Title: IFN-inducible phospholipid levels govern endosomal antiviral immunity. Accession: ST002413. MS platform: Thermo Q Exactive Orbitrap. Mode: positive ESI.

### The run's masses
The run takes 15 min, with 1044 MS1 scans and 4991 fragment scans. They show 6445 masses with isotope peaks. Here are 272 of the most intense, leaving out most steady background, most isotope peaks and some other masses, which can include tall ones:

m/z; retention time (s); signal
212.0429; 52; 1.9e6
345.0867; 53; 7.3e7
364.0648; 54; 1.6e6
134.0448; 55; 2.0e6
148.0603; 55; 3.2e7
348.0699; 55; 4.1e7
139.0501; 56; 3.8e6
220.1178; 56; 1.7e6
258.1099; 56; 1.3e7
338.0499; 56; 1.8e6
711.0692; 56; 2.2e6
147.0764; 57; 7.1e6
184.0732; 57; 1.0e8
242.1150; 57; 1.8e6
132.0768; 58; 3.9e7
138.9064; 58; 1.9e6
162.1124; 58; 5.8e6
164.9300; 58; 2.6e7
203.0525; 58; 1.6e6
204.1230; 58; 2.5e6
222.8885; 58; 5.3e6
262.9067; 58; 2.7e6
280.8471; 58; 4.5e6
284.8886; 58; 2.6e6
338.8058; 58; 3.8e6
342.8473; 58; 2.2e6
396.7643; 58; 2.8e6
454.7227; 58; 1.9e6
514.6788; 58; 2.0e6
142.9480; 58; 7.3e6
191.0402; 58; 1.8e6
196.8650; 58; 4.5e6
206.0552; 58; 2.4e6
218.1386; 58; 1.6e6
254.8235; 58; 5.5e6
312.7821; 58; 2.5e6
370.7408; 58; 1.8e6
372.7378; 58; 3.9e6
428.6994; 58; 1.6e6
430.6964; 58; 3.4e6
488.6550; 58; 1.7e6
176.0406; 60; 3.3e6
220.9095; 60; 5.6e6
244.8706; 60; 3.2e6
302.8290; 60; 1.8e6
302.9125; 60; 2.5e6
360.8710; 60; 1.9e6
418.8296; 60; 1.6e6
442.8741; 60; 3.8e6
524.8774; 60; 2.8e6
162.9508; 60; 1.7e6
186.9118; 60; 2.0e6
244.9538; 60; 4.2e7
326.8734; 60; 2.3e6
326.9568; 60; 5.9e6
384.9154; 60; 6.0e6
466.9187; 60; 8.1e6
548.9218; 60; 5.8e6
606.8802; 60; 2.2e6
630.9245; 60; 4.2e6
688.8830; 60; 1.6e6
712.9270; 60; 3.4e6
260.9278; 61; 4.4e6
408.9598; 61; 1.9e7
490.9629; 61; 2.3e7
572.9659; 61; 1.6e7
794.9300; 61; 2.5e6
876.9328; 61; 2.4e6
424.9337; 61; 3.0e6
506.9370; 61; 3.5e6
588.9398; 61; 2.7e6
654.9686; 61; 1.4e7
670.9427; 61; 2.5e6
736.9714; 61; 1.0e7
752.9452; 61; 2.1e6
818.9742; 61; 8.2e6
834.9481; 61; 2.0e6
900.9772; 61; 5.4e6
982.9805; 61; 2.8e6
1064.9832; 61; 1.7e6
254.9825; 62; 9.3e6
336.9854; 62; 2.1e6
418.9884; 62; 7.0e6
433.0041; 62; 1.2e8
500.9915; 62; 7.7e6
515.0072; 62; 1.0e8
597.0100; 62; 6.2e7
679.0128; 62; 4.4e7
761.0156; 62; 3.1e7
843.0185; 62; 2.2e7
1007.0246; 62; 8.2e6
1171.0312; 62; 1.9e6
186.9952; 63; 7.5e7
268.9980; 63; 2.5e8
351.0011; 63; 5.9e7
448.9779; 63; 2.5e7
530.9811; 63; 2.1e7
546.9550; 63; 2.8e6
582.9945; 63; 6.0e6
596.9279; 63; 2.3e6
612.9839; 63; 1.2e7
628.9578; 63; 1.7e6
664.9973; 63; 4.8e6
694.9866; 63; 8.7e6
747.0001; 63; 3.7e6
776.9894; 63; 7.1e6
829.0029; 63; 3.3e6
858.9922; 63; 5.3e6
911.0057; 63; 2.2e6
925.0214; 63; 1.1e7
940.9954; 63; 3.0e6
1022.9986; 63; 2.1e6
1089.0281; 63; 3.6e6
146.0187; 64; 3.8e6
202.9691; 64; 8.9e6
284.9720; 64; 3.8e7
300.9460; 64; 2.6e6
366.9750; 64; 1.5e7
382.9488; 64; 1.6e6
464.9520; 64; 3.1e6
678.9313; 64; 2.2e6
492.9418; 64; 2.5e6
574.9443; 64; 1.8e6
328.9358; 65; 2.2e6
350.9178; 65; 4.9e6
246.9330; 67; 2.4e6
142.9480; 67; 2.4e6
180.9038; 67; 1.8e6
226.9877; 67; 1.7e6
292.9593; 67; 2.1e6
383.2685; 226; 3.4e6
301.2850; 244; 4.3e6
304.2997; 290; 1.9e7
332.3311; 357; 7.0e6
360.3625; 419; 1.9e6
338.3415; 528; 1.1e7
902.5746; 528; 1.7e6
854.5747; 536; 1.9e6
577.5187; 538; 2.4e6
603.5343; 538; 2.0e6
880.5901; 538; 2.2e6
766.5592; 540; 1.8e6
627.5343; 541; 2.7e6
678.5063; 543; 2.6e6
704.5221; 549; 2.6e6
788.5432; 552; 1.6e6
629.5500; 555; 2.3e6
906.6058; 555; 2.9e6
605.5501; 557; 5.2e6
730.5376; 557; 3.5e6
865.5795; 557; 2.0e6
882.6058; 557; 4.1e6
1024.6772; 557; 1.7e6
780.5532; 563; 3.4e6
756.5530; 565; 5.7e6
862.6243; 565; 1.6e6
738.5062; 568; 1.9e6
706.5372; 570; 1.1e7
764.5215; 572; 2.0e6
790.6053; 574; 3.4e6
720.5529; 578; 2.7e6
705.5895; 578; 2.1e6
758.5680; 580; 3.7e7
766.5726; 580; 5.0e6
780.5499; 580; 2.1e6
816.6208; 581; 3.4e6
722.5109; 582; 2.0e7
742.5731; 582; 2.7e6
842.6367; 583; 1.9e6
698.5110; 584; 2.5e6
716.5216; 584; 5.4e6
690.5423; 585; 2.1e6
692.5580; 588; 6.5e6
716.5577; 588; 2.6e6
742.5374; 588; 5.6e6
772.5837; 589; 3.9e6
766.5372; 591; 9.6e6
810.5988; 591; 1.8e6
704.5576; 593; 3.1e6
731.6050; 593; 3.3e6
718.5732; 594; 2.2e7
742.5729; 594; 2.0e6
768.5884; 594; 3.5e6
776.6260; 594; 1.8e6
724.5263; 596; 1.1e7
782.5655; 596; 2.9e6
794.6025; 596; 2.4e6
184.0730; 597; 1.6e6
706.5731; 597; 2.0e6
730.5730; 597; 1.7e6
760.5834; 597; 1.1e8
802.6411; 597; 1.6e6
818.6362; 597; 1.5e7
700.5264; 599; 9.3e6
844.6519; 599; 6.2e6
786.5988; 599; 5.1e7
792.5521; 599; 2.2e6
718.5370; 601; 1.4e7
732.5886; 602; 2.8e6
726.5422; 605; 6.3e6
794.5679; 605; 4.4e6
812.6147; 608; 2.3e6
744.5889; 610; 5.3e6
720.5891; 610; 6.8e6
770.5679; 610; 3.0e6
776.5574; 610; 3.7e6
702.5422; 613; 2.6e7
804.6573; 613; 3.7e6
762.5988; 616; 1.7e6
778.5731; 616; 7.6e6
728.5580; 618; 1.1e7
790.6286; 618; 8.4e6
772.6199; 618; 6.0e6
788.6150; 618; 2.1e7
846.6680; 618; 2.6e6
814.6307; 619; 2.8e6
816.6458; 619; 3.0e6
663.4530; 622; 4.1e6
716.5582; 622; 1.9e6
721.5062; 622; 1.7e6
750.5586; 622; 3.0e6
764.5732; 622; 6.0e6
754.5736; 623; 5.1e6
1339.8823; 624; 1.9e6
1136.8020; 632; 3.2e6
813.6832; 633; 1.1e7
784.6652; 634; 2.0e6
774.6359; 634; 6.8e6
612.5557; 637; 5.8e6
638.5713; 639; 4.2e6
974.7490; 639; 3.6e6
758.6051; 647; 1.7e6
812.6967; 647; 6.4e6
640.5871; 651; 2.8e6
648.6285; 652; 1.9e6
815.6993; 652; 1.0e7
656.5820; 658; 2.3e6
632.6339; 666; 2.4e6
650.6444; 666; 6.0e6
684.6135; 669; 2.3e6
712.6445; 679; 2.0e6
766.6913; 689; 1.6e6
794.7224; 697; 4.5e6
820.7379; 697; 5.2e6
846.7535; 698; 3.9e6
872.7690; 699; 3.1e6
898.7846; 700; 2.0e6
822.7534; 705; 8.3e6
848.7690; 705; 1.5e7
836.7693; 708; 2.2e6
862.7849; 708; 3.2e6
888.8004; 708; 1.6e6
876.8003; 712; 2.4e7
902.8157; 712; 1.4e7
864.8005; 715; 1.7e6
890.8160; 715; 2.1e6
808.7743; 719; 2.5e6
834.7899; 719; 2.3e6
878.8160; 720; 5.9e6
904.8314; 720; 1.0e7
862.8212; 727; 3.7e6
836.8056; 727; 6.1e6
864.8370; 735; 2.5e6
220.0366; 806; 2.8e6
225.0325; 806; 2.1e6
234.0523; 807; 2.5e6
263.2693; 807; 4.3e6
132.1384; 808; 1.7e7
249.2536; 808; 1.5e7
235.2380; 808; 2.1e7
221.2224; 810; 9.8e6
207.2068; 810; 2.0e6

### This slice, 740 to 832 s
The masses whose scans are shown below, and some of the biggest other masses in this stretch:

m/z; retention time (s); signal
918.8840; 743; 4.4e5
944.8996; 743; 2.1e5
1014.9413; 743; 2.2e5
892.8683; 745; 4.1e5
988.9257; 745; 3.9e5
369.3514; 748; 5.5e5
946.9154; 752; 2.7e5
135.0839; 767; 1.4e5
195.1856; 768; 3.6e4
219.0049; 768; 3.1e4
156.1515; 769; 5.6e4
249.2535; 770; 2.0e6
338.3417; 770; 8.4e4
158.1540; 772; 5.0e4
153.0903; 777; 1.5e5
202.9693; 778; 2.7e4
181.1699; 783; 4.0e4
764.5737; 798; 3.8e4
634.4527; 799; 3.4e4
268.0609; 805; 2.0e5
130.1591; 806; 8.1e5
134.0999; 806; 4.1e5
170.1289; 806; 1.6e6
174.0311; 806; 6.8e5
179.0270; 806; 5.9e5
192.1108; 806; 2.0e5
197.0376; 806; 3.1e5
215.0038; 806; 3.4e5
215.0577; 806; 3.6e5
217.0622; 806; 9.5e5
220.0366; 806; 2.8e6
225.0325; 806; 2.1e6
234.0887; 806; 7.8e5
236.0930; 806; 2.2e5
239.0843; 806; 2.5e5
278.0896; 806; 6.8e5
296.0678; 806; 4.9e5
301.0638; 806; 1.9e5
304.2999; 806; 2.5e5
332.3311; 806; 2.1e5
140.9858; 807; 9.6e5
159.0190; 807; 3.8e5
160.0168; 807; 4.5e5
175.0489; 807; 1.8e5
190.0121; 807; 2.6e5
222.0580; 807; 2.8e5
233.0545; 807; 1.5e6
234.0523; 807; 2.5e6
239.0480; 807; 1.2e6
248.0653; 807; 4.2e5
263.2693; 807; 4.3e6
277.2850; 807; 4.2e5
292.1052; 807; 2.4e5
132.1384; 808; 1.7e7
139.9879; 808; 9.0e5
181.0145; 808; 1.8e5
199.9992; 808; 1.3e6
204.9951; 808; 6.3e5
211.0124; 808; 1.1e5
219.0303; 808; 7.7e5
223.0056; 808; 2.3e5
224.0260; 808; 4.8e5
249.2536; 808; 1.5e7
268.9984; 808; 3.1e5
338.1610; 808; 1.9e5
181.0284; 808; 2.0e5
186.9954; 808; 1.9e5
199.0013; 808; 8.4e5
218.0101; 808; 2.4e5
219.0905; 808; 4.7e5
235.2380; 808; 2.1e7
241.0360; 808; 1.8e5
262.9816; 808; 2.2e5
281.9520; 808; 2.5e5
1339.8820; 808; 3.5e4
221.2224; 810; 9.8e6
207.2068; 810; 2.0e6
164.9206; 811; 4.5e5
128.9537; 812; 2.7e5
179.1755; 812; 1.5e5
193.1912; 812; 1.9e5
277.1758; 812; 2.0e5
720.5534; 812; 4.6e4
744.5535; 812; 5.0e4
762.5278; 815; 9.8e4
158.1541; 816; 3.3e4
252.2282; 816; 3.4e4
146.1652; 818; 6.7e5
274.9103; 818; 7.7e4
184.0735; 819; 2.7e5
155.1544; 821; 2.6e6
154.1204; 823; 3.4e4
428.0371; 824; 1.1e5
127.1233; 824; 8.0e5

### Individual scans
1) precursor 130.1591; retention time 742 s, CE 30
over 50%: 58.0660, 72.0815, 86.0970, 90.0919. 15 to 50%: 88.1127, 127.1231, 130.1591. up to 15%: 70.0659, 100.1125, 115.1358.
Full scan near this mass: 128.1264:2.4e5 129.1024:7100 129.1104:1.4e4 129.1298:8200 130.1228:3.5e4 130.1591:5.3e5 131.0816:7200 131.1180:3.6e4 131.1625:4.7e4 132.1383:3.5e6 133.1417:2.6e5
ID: Composition C8H20N+; not identified further. Likely class: Organonitrogen compounds.
Candidates for C8H20N [M]+, with the chance of each: diethyl-methyl-propylazanium, CCC[N+](C)(CC)CC 0.06; Tetraethylammonium, CC[N+](CC)(CC)CC 0.04; none of these 0.90
Peak formulas, by exact mass: 130.1591 = C8H20N+ precursor; 100.1125 = C6H14N+ (loss of C2H6); 88.1127 = C5H14N+ (loss of C3H6); 86.0970 = C5H12N+ (loss of C3H8); 72.0815 = C4H10N+ (loss of C4H10); 58.0660 = C3H8N+ (loss of C5H12)

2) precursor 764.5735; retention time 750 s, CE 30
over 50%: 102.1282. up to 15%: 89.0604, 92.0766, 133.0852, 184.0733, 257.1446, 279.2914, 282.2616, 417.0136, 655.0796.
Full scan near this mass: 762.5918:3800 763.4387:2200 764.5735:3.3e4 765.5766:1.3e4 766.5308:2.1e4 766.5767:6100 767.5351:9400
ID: Low-mass fragments fit 102.1282 C6H16N+, 89.0604 C4H9O2+.

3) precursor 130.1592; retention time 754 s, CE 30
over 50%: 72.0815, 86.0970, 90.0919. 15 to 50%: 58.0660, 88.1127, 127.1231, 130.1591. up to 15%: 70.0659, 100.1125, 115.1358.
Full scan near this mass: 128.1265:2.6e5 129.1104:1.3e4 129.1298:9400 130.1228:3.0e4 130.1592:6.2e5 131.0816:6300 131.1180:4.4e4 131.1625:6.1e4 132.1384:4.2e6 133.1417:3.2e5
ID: Composition C8H20N+; not identified further. Likely class: Organonitrogen compounds.
Candidates for C8H20N [M]+, with the chance of each: diethyl-methyl-propylazanium, CCC[N+](C)(CC)CC 0.06; Tetraethylammonium, CC[N+](CC)(CC)CC 0.04; none of these 0.90
Peak formulas, by exact mass: 130.1591 = C8H20N+ precursor; 100.1125 = C6H14N+ (loss of C2H6); 88.1127 = C5H14N+ (loss of C3H6); 86.0970 = C5H12N+ (loss of C3H8); 72.0815 = C4H10N+ (loss of C4H10); 58.0660 = C3H8N+ (loss of C5H12)

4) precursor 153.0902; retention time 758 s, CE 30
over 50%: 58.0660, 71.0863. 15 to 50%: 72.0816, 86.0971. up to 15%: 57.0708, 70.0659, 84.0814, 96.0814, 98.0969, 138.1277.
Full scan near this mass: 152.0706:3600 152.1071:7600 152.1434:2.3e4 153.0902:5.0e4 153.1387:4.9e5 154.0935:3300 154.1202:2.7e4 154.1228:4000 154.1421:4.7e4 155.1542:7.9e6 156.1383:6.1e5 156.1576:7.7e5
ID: Low-mass fragments fit 96.0814 C6H10N+, 84.0814 C5H10N+, 72.0816 C4H10N+, 71.0863 C5H11+. The spectrum may be mixed.

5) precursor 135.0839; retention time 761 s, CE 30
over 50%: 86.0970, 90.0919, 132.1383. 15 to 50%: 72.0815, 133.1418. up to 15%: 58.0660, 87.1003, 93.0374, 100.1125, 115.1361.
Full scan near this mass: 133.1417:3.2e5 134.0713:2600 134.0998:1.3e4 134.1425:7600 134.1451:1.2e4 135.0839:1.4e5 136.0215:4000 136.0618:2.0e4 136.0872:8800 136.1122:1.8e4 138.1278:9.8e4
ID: Low-mass fragments fit 72.0815 C4H10N+.

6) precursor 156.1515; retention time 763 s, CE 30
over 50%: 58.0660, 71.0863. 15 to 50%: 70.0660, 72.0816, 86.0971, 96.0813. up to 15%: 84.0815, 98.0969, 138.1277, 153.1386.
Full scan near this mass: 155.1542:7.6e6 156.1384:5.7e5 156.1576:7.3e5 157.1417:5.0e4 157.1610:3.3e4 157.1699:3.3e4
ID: Low-mass fragments fit 98.0969 C6H12N+, 96.0813 C6H10N+, 86.0971 C5H12N+, 84.0815 C5H10N+, 72.0816 C4H10N+, 71.0863 C5H11+, 70.0660 C4H8N+. The spectrum may be mixed.

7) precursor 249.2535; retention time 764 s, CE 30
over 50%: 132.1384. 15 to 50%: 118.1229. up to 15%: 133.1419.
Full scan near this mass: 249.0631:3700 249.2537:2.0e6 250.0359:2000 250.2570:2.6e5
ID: Low-mass fragments fit 132.1384 C7H18NO+, 118.1229 C6H16NO+.

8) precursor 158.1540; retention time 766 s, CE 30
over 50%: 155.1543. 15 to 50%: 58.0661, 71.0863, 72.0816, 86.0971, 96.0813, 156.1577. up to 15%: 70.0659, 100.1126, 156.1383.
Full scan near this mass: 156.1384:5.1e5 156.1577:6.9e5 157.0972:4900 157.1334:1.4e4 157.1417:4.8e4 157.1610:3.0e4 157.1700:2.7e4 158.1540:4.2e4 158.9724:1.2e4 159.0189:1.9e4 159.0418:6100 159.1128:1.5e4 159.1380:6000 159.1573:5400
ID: Likely formula C9H19NO ([M+H]+, ion C9H20NO+).
Peak formulas, by exact mass: 100.1126 = C6H14N+ (loss of C3H6O); 96.0813 = C6H10N+; 86.0971 = C5H12N+ (loss of C4H8O); 72.0816 = C4H10N+ (loss of C5H10O); 71.0863 = C5H11+ (loss of C4H9NO); 70.0659 = C4H8N+ (loss of C5H12O); 58.0661 = C3H8N+ (loss of C6H12O)

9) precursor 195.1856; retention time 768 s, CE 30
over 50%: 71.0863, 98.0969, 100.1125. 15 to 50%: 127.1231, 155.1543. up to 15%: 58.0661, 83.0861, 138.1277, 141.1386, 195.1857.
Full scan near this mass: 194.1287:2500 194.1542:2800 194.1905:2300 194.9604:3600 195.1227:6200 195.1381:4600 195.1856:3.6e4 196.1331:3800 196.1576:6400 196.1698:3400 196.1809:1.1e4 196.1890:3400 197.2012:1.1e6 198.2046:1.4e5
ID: Composition C12H23N2+; not identified further.
Peak formulas, by exact mass: 195.1857 = C12H23N2+ precursor; 155.1543 = C9H19N2+ (loss of C3H4); 141.1386 = C8H17N2+ (loss of C4H6); 138.1277 = C9H16N+ (loss of C3H7N); 127.1231 = C7H15N2+ (loss of C5H8); 100.1125 = C6H14N+ (loss of C6H9N); 98.0969 = C6H12N+ (loss of C6H11N); 83.0861 = C6H11+ (loss of C6H12N2); 71.0863 = C5H11+ (loss of C7H12N2); 58.0661 = C3H8N+ (loss of C9H15N)

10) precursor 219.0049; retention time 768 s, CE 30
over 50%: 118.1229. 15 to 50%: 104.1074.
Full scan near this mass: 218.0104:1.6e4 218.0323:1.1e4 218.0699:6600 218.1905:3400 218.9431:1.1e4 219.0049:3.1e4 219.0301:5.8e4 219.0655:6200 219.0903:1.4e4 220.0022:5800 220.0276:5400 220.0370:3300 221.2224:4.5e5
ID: No confident match or formula. The spectrum may be mixed.

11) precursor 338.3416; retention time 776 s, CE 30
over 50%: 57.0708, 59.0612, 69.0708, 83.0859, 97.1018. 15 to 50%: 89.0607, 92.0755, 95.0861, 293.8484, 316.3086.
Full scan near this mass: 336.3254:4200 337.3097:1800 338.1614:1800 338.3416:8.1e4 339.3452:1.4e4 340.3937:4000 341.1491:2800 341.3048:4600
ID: Composition C22H44NO+; not identified further.
Peak formulas, by exact mass: 97.1018 = C7H13+; 95.0861 = C7H11+; 83.0859 = C6H11+; 69.0708 = C5H9+; 57.0708 = C4H9+

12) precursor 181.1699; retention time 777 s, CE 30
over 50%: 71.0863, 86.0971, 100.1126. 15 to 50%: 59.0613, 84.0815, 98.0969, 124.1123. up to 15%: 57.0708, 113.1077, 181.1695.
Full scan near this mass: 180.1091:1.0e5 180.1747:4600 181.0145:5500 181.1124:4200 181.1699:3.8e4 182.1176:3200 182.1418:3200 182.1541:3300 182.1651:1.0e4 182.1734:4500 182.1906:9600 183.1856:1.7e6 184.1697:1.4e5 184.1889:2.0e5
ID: Composition C11H21N2+; not identified further.
Peak formulas, by exact mass: 181.1695 = C11H21N2+ precursor; 124.1123 = C8H14N+ (loss of C3H7N); 113.1077 = C6H13N2+ (loss of C5H8); 100.1126 = C6H14N+ (loss of C5H7N); 98.0969 = C6H12N+ (loss of C5H9N); 86.0971 = C5H12N+ (loss of C6H9N); 84.0815 = C5H10N+ (loss of C6H11N); 71.0863 = C5H11+ (loss of C6H10N2); 59.0613 = C2H7N2+ (loss of C9H14); 57.0708 = C4H9+ (loss of C7H12N2)

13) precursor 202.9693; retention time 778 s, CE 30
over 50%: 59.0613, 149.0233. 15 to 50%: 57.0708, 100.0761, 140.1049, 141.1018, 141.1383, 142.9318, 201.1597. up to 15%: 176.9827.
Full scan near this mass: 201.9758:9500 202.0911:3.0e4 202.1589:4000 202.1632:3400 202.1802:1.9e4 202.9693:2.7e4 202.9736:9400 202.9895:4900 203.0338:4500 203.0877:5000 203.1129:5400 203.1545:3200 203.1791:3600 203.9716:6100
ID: Unassigned. The spectrum may be mixed.

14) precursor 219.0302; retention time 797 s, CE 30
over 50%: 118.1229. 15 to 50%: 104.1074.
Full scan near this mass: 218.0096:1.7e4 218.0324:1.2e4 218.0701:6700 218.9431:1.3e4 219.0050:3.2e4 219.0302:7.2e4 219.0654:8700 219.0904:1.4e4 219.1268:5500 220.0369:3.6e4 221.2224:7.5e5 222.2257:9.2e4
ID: Not annotated. The spectrum may be mixed.

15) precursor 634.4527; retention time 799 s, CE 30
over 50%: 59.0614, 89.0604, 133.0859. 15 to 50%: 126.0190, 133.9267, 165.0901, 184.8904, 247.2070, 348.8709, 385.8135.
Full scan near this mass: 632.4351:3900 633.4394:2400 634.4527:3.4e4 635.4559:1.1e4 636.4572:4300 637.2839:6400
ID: Composition C33H64NO10+; not identified further.
Peak formulas, by exact mass: 247.2070 = C17H27O+; 133.0859 = C6H13O3+; 89.0604 = C4H9O2+

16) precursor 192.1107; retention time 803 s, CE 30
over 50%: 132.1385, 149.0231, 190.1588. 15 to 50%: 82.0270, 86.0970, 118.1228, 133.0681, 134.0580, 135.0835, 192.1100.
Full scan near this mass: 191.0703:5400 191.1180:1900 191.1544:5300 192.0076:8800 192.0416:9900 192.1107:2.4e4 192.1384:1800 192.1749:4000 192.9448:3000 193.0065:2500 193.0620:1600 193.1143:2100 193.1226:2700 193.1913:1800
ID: Low-mass fragments fit 118.1228 C6H16NO+, 86.0970 C5H12N+. The spectrum may be mixed.

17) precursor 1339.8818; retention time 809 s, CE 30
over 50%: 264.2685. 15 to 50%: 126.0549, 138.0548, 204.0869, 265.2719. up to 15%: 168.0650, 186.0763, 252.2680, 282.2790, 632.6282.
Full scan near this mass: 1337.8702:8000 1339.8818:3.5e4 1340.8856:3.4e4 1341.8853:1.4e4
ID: Composition C68H127N2O23+; not identified further.

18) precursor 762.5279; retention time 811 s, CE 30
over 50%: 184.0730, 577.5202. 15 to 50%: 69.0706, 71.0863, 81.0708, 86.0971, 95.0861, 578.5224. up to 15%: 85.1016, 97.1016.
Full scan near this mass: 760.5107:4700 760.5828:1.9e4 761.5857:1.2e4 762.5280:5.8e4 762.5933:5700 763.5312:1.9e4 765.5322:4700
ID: PS 34:1, C40H76NO10P, [M+H]+; phosphatidylserine by its class-specific fragments.
Peak formulas, by exact mass: 577.5202 = C37H69O4+ (loss of C3H8NO6P); 97.1016 = C7H13+; 95.0861 = C7H11+; 85.1016 = C6H13+; 81.0708 = C6H9+; 71.0863 = C5H11+; 69.0706 = C5H9+

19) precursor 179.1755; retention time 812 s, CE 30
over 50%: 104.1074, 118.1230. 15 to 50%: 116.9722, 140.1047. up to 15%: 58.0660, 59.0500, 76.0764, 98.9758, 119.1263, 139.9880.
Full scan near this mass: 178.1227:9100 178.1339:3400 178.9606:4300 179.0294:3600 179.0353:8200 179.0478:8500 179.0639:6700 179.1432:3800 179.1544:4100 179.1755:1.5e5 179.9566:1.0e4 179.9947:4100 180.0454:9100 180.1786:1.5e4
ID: Composition C8H23N2O2+; not identified further. Another ion of the same compound would help confirm this.
Peak formulas, by exact mass: 118.1230 = C6H16NO+ (loss of C2H7NO); 104.1074 = C5H14NO+ (loss of C3H9NO); 76.0764 = C3H10NO+ (loss of C5H13NO); 59.0500 = C3H7O+; 58.0660 = C3H8N+

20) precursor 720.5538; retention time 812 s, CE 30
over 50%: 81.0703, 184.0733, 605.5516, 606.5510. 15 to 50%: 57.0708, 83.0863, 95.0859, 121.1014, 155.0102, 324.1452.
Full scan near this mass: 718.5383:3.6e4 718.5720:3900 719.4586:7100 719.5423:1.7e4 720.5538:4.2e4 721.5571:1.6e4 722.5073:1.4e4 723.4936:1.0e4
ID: Level 3: PC 31:0 | C39H78NO8P | [M+H]+.
Peak formulas, by exact mass: 184.0733 = C5H15NO4P+; 155.0102 = C3H8O5P+; 121.1014 = C9H13+; 95.0859 = C7H11+; 83.0863 = C6H11+; 81.0703 = C6H9+; 57.0708 = C4H9+

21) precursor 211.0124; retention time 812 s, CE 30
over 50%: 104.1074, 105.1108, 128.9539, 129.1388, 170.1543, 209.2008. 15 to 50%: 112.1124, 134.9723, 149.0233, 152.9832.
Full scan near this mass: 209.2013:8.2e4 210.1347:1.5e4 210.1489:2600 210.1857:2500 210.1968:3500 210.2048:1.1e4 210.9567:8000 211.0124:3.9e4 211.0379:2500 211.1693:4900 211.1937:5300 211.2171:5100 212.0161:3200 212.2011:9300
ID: Unknown.

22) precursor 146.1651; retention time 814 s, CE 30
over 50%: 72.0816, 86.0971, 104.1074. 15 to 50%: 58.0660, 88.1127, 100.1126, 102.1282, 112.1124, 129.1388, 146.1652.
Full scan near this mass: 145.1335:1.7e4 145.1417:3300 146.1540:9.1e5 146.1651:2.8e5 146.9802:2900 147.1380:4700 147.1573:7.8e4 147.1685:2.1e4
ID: Likely formula C7H19N3 ([M+H]+, ion C7H20N3+). Likely class: Organonitrogen compounds.
Candidates for C7H19N3 [M+H]+, with the chance of each: spermidine, NCCCCNCCCN 0.49; none of these 0.51
Peak formulas, by exact mass: 146.1652 = C7H20N3+ precursor; 129.1388 = C7H17N2+ (loss of NH3); 102.1282 = C6H16N+ (loss of CH4N2); 100.1126 = C6H14N+ (loss of CH6N2); 88.1127 = C5H14N+ (loss of C2H6N2); 86.0971 = C5H12N+ (loss of C2H8N2); 72.0816 = C4H10N+ (loss of C3H10N2); 58.0660 = C3H8N+ (loss of C4H12N2)

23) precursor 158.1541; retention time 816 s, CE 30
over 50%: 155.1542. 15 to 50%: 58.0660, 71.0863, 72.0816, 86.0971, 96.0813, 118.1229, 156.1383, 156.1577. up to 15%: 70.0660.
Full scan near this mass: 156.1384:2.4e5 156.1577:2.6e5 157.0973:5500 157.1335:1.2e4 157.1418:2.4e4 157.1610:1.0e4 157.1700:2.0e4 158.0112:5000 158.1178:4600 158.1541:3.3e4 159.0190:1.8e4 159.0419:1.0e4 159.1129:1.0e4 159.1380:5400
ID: Likely formula C9H19NO ([M+H]+, ion C9H20NO+).
Peak formulas, by exact mass: 118.1229 = C6H16NO+ (loss of C3H4); 96.0813 = C6H10N+; 86.0971 = C5H12N+ (loss of C4H8O); 72.0816 = C4H10N+ (loss of C5H10O); 71.0863 = C5H11+ (loss of C4H9NO); 70.0660 = C4H8N+ (loss of C5H12O); 58.0660 = C3H8N+ (loss of C6H12O)

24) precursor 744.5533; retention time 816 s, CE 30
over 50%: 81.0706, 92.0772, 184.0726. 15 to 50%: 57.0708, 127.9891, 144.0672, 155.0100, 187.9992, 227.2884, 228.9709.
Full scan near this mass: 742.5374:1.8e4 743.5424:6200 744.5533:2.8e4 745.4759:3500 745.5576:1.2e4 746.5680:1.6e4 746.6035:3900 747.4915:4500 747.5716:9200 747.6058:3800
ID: Ion formula probably C41H79NO8P+.

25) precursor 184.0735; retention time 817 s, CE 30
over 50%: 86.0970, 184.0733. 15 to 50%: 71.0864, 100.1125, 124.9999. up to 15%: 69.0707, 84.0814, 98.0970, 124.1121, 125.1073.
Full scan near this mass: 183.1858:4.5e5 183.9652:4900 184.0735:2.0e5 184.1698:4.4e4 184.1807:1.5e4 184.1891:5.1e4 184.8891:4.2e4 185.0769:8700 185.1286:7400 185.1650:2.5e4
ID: Composition C5H15NO4P+; not identified further. May be an in-source fragment.
Peak formulas, by exact mass: 184.0733 = C5H15NO4P+ precursor; 124.9999 = C2H6O4P+ (loss of C3H9N); 86.0970 = C5H12N+ (loss of H3PO4); 84.0814 = C5H10N+; 71.0864 = C5H11+ (loss of H4NO4P); 69.0707 = C5H9+

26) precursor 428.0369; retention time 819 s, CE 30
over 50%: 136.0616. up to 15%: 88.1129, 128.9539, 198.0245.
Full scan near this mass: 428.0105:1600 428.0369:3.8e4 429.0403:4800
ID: Likely Adenosine 3',5'-diphosphate, Nc1ncnc2c1ncn2C1OC(COP(=O)(O)O)C(OP(=O)(O)O)C1O or a close isomer (C10H15N5O10P2, [M+H]+). Likely class: Purine nucleotides.

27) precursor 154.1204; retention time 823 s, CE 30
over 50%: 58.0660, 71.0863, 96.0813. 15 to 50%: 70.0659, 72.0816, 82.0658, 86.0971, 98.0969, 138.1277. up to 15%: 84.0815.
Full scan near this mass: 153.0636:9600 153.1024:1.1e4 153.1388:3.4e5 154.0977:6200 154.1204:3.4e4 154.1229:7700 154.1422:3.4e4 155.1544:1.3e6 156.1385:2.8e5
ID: Ion formula probably C7H17NNaO+. Another ion of the same compound would help confirm this. The spectrum may be mixed.
Peak formulas, by exact mass: 98.0969 = C6H12N+; 86.0971 = C5H12N+ (loss of C2H5NaO); 84.0815 = C5H10N+; 72.0816 = C4H10N+ (loss of C3H7NaO); 71.0863 = C5H11+ (loss of C2H6NNaO); 70.0659 = C4H8N+; 58.0660 = C3H8N+ (loss of C4H9NaO)

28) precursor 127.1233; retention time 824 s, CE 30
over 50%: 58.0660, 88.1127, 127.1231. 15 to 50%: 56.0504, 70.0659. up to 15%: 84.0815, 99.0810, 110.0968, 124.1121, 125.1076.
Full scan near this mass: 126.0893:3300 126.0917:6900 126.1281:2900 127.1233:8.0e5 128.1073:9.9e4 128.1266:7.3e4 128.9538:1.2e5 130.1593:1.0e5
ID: Likely formula C7H14N2 ([M+H]+, ion C7H15N2+).
Peak formulas, by exact mass: 127.1231 = C7H15N2+ precursor; 110.0968 = C7H12N+ (loss of NH3); 88.1127 = C5H14N+ (loss of C2HN); 84.0815 = C5H10N+ (loss of C2H5N); 70.0659 = C4H8N+ (loss of C3H7N); 58.0660 = C3H8N+ (loss of C4H7N); 56.0504 = C3H6N+ (loss of C4H9N)

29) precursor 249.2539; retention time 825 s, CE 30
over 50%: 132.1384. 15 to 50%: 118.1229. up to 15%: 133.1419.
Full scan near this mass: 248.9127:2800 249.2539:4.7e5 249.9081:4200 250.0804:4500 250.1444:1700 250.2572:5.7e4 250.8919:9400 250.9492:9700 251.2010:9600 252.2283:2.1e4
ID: Low-mass fragments fit 132.1384 C7H18NO+, 118.1229 C6H16NO+.

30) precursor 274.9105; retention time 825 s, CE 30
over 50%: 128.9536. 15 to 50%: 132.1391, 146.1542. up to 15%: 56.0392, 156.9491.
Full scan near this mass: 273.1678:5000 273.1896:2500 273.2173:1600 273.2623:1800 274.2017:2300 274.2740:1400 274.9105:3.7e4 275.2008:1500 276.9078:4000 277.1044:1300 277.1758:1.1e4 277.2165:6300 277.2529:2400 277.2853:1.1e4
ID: Unknown.

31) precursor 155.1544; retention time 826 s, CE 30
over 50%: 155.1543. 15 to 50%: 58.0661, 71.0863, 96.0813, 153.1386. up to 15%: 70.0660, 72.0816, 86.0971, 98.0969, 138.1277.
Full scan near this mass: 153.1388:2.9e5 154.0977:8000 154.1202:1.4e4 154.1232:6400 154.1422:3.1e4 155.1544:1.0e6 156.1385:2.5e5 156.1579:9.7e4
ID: Composition C9H19N2+; not identified further.
Peak formulas, by exact mass: 155.1543 = C9H19N2+ precursor; 138.1277 = C9H16N+ (loss of NH3); 98.0969 = C6H12N+ (loss of C3H7N); 96.0813 = C6H10N+ (loss of C3H9N); 86.0971 = C5H12N+ (loss of C4H7N); 72.0816 = C4H10N+ (loss of C5H9N); 71.0863 = C5H11+ (loss of C4H8N2); 70.0660 = C4H8N+ (loss of C5H11N); 58.0661 = C3H8N+ (loss of C6H11N)

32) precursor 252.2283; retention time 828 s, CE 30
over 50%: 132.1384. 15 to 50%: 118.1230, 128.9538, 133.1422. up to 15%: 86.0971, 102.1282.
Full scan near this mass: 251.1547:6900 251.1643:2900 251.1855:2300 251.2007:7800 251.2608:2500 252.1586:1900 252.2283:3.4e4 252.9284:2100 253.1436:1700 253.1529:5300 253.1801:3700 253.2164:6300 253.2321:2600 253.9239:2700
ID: Low-mass fragments fit 132.1384 C7H18NO+, 118.1230 C6H16NO+, 102.1282 C6H16N+.

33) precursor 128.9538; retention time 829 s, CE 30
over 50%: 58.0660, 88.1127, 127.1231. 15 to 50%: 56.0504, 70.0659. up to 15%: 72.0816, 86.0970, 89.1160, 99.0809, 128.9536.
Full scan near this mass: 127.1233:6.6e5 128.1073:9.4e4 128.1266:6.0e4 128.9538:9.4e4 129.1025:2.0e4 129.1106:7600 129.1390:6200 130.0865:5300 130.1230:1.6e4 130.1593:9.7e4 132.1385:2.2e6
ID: Not annotated.

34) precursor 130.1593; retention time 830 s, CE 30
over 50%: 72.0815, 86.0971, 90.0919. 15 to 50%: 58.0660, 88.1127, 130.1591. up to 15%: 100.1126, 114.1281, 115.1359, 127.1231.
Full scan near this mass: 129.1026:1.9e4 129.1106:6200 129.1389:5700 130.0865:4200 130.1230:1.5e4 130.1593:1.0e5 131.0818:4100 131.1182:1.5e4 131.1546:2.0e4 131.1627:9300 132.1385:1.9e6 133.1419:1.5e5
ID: Composition C8H20N+; not identified further. Likely class: Organonitrogen compounds.
Candidates for C8H20N [M]+, with the chance of each: diethyl-methyl-propylazanium, CCC[N+](C)(CC)CC 0.06; Tetraethylammonium, CC[N+](CC)(CC)CC 0.04; none of these 0.90
Peak formulas, by exact mass: 130.1591 = C8H20N+ precursor; 114.1281 = C7H16N+ (loss of CH4); 100.1126 = C6H14N+ (loss of C2H6); 88.1127 = C5H14N+ (loss of C3H6); 86.0971 = C5H12N+ (loss of C3H8); 72.0815 = C4H10N+ (loss of C4H10); 58.0660 = C3H8N+ (loss of C5H12)

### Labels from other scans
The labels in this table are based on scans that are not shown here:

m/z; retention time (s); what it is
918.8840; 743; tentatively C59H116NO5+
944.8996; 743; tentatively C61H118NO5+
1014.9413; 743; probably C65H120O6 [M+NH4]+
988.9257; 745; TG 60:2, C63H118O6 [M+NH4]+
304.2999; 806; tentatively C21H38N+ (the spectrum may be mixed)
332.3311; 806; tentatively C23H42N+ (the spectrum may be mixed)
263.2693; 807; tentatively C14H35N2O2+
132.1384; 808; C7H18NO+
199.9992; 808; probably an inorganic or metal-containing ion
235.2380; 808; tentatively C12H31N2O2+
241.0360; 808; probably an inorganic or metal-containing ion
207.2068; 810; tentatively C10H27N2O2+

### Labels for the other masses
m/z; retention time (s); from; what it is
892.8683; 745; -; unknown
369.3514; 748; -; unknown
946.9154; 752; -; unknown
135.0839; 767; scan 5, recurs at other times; unknown (perhaps background, or a peak's tail)
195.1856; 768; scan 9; C12H23N2+
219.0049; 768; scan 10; unknown
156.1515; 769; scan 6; unknown
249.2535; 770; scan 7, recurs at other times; unknown (perhaps background, or a peak's tail)
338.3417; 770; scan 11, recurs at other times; C22H44NO+ (perhaps background, or a peak's tail)
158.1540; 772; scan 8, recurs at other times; probably C9H19NO [M+H]+ (perhaps background, or a peak's tail)
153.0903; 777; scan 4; unknown
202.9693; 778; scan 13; unknown
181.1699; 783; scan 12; C11H21N2+
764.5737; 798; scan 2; unknown
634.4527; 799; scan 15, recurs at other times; C33H64NO10+ (perhaps background, or a peak's tail)
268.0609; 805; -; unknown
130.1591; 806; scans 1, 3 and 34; C8H20N+
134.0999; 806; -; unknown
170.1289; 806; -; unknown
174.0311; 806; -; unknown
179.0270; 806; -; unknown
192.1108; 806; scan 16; unknown
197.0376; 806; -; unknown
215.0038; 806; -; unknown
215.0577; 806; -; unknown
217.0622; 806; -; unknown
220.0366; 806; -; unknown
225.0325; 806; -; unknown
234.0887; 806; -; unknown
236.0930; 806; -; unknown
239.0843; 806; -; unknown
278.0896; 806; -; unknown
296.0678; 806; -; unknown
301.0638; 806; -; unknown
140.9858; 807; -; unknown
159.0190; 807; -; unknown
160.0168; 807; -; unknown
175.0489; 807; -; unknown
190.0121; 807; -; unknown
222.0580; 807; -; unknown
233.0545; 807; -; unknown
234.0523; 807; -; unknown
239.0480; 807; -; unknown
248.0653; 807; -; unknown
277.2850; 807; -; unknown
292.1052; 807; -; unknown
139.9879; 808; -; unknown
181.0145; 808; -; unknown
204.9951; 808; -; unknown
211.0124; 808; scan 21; unknown
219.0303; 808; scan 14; unknown
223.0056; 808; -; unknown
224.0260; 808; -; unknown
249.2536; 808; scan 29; unknown
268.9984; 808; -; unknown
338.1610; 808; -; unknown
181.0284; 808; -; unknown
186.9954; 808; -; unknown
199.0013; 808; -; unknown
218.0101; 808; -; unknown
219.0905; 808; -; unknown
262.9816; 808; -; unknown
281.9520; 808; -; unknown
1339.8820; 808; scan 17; probably C68H127N2O23+
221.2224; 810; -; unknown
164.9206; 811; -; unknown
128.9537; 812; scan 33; unknown
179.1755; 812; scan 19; probably C8H23N2O2+
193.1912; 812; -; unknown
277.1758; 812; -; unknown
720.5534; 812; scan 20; PC 31:0, C39H78NO8P [M+H]+
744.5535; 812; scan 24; tentatively C41H79NO8P+
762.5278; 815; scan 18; PS 34:1, C40H76NO10P [M+H]+
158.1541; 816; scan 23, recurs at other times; probably C9H19NO [M+H]+ (perhaps background, or a peak's tail)
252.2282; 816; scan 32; unknown
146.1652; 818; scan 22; probably C7H19N3 [M+H]+
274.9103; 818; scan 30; unknown
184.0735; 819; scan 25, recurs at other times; probably C5H15NO4P+ (perhaps background, or a peak's tail)
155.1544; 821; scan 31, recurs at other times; C9H19N2+ (perhaps background, or a peak's tail)
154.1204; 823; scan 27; tentatively C7H17NNaO+ (the spectrum may be mixed)
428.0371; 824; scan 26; likely Adenosine 3',5'-diphosphate or an isomer, C10H15N5O10P2 [M+H]+
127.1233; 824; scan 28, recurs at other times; probably C7H14N2 [M+H]+ (perhaps background, or a peak's tail)